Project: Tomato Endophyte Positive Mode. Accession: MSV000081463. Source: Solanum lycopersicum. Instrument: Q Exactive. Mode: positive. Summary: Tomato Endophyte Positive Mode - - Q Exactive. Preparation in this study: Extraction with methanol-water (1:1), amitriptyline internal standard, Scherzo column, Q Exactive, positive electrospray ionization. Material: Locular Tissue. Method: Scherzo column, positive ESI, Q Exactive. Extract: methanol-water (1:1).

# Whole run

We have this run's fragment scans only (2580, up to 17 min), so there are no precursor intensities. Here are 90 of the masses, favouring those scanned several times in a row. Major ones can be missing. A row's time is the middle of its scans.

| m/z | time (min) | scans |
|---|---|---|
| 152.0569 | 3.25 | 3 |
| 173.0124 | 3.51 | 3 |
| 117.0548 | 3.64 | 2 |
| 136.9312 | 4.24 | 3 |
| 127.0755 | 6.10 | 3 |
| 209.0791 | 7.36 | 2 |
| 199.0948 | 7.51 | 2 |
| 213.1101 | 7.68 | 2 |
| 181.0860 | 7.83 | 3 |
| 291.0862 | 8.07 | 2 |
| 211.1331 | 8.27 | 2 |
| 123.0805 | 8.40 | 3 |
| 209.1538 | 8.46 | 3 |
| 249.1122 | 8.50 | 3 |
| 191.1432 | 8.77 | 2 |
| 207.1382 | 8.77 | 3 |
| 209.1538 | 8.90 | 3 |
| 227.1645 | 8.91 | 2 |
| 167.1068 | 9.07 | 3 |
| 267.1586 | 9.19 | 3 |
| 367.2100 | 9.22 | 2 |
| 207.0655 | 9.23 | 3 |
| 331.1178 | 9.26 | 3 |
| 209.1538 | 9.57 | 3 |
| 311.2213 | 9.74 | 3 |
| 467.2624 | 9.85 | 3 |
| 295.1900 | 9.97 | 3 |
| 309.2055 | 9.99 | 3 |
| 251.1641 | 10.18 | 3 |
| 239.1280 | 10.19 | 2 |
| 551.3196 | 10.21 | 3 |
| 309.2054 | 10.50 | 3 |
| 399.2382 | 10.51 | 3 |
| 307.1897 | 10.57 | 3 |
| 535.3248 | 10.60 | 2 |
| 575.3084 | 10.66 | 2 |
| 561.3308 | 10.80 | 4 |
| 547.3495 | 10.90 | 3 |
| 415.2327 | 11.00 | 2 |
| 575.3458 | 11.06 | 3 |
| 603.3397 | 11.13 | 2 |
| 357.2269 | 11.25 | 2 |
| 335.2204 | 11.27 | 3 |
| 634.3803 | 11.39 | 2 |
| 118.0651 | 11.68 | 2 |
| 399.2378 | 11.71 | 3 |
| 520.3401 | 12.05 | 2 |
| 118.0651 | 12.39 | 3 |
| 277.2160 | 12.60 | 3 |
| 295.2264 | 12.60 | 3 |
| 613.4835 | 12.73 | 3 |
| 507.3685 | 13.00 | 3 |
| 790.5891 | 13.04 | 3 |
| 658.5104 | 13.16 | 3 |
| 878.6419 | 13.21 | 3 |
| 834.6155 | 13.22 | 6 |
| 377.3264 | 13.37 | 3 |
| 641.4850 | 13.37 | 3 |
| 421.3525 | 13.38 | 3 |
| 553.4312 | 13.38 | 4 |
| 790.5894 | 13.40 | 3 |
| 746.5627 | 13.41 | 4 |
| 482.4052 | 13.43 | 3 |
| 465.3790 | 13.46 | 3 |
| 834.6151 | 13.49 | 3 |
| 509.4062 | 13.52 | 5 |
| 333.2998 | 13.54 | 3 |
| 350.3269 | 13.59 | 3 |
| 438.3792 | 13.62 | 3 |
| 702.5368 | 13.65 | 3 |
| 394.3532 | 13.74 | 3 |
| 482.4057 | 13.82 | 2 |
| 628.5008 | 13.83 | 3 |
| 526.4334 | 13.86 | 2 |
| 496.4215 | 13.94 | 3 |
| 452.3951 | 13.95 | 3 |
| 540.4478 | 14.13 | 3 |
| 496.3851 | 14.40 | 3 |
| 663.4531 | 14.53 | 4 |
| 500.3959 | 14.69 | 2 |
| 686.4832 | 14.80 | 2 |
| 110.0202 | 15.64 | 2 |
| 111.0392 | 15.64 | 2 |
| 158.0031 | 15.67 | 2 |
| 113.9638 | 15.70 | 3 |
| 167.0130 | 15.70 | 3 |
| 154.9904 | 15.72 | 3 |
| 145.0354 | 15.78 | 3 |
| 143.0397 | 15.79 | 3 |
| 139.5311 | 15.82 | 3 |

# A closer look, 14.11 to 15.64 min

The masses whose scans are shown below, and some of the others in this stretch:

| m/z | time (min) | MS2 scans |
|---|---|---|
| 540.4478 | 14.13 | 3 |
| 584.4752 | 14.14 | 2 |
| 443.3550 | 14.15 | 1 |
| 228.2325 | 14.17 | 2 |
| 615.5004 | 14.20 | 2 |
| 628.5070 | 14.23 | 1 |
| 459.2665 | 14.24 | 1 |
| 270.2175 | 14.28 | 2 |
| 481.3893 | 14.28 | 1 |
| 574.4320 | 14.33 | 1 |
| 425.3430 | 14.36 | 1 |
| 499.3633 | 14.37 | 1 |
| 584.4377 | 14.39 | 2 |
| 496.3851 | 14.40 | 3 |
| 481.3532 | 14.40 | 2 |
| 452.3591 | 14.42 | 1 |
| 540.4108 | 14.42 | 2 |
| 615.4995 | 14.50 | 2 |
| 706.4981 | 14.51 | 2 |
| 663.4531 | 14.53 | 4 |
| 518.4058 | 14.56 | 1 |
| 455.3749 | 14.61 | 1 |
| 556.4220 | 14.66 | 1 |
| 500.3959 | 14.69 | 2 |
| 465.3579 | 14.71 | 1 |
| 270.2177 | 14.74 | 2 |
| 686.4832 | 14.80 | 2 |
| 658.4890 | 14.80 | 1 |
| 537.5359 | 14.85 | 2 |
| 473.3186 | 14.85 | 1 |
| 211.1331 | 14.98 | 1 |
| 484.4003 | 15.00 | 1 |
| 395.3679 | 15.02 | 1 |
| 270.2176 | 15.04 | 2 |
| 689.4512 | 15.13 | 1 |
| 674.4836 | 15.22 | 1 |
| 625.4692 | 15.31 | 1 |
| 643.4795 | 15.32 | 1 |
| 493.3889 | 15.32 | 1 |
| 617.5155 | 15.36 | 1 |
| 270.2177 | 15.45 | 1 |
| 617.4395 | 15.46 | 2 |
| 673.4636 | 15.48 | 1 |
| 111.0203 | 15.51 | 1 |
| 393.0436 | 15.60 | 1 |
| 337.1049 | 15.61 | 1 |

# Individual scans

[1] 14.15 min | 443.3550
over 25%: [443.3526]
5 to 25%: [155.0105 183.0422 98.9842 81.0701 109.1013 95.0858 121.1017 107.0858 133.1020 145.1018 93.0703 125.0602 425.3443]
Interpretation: Precursor loses H2O to 425.3443. By mass alone: 121.1017 C9H13+, 109.1013 C8H13+, 107.0858 C8H11+, 95.0858 C7H11+, 81.0701 C6H9+.

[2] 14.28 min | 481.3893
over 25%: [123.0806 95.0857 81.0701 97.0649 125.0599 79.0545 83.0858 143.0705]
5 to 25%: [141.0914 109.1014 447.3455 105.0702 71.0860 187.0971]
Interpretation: Formula only (level 4): ion C29H53O5+; adduct uncertain.

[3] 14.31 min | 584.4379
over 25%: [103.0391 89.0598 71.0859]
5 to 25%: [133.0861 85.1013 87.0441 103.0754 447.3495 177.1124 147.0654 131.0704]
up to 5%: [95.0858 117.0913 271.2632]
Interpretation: Likely formula C29H58O10 ([M+NH4]+, ion C29H62NO10+). (p = 0.97). Likely class: Carboxylic acids and derivatives.
Ranked candidates for C29H58O10 [M+NH4]+: 0.50 CCCCCCCCCCCCCOCCOCCOCCOCCOCCOCCOCCOCC(=O)O; 0.50 none of these

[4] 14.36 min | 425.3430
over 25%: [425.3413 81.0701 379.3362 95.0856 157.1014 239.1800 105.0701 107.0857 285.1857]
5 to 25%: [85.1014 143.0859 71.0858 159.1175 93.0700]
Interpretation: Composition C29H45O2+; not identified further. (p = 0.93)

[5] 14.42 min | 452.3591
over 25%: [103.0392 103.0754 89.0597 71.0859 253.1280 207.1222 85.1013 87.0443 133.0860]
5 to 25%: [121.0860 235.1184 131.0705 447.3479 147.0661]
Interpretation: Likely formula C23H46O7 ([M+NH4]+, ion C23H50NO7+). (p = 0.97) Likely class: Carboxylic acids and derivatives.

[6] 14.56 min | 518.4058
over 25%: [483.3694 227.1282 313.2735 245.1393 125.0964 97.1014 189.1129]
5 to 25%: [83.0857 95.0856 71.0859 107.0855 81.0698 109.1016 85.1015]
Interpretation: Composition C28H56NO7+; not identified further. (p = 1.00) Likely class: Glycerolipids.

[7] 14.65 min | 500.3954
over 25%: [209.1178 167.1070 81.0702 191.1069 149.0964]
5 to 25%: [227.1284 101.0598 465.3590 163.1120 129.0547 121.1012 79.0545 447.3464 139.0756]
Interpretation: Likely formula C28H50O6 ([M+NH4]+, ion C28H54NO6+). (p = 0.97)

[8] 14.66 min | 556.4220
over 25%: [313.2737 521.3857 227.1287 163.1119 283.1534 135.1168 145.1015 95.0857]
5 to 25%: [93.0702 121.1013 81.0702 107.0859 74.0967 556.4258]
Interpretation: Likely formula C31H54O7 ([M+NH4]+, ion C31H58NO7+). (p = 0.98) Likely class: Glycerolipids.

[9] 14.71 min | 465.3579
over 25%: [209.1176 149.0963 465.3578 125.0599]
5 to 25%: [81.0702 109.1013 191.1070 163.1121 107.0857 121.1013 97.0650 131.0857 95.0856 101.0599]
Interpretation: Elutes with scan 7, and the two masses fit one molecule, C28H50O6, as [M+NH4]+ there and [M+H-H2O]+ here. So this ion is probably C28H49O5+.

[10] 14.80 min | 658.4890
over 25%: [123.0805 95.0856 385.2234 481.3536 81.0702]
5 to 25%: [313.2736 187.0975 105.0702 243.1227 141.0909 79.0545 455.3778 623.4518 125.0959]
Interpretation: Likely formula C36H64O9 ([M+NH4]+, ion C36H68NO9+). (p = 0.92)

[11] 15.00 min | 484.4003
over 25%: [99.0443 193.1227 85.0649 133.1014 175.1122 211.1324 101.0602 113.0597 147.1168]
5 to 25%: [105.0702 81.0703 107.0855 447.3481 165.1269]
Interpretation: Likely formula C28H50O5 ([M+NH4]+, ion C28H54NO5+). (p = 0.92)

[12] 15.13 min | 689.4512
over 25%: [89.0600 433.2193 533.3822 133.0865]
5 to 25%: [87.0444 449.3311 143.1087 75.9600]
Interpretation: By mass alone: 133.0865 C6H13O3+, 89.0600 C4H9O2+, 87.0444 C4H7O2+. Commonly read as 133.0865 (polyethylene glycol unit), 89.0600 (polyethylene glycol unit), though other structures fit. Candidate ion formulas, none certain: C33H71O10P2+, score 0.14.

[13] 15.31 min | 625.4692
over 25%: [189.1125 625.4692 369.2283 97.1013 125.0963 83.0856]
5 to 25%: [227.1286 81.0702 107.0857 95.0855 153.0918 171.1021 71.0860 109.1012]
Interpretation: Ion formula probably C36H65O8+. Another ion of the same compound would help confirm this. (p = 0.62)

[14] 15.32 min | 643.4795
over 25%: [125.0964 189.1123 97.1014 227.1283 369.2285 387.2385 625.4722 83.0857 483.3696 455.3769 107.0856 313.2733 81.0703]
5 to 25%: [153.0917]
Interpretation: Likely formula C36H66O9 ([M+H]+, ion C36H67O9+). (p = 0.99)

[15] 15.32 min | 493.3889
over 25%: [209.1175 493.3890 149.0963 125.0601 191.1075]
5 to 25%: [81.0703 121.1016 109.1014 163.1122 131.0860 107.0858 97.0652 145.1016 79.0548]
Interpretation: Level 4: C30H53O5+.

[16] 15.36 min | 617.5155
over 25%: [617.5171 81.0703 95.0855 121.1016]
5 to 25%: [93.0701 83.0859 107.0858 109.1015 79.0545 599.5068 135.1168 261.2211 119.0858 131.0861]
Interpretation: Ion formula probably C39H69O5+. (p = 0.70)

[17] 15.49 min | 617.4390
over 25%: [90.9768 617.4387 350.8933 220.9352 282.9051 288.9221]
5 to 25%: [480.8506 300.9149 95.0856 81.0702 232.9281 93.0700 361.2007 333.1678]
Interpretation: Composition C35H62NaO7+; not identified further. This scan alone may not settle the call. Much of the strong signal is not assigned to this ion.

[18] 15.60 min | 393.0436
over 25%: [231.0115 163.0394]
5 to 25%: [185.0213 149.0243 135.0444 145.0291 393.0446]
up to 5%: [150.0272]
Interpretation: Likely formula C15H14O11 ([M+Na]+, ion C15H14NaO11+). (p = 0.98)

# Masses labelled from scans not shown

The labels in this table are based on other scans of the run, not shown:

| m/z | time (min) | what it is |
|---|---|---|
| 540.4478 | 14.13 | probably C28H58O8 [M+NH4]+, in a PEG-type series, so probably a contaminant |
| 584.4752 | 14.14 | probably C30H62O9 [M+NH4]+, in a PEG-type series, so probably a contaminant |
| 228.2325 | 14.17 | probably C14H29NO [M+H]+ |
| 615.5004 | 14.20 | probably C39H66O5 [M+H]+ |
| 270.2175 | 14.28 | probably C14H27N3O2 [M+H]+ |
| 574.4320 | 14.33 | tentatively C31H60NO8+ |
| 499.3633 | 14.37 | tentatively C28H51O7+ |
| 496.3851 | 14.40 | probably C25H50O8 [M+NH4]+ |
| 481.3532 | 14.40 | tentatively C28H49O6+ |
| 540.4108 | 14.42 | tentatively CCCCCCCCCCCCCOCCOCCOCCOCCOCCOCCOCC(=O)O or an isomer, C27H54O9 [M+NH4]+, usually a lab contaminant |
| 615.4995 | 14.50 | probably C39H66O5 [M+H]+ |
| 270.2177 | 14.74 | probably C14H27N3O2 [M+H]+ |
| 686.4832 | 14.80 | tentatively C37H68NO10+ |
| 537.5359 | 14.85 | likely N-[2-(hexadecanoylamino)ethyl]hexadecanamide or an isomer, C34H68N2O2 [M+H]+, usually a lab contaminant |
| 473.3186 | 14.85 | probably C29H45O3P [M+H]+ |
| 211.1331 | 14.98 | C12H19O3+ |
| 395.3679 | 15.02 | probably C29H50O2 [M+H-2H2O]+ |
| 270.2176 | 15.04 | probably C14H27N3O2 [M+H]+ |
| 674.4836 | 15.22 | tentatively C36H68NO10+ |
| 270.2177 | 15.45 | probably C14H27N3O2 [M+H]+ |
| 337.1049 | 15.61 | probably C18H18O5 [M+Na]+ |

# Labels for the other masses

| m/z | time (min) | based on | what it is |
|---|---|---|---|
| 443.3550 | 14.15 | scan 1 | unknown |
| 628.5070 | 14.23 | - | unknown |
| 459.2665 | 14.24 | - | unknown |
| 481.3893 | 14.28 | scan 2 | C29H53O5+ |
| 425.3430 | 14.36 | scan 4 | C29H45O2+ |
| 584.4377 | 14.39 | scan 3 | probably C29H58O10 [M+NH4]+ |
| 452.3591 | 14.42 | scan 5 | probably C23H46O7 [M+NH4]+ |
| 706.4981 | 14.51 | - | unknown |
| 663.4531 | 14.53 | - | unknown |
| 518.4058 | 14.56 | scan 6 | C28H56NO7+ |
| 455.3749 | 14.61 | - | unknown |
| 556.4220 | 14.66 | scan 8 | probably C31H54O7 [M+NH4]+ |
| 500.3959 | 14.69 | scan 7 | probably C28H50O6 [M+NH4]+ |
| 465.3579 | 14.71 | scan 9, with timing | probably [M+H-H2O]+ of the molecule that gives 500.3959 (C28H50O6) |
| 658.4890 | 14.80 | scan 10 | probably C36H64O9 [M+NH4]+ |
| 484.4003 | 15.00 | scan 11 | probably C28H50O5 [M+NH4]+ |
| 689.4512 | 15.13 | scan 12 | unknown |
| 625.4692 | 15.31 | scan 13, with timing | probably [M+H-H2O]+ of the molecule that gives 643.4795 (C36H66O9) |
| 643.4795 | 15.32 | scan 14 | probably C36H66O9 [M+H]+ |
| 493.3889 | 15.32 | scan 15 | C30H53O5+ |
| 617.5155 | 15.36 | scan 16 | tentatively C39H69O5+ |
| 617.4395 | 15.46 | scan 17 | probably C35H62NaO7+ (the spectrum may be mixed) |
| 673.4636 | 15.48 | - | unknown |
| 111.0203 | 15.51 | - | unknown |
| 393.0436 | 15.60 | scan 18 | probably C15H14O11 [M+Na]+ |

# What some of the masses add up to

- At 14.69 min, 2 masses probably come from one molecule, C28H50O6: 500.3959 [M+NH4]+ and 465.3579 [M+H-H2O]+.
- At 15.32 min, 2 masses probably come from one molecule, C36H66O9: 643.4795 [M+H]+ and 625.4692 [M+H-H2O]+.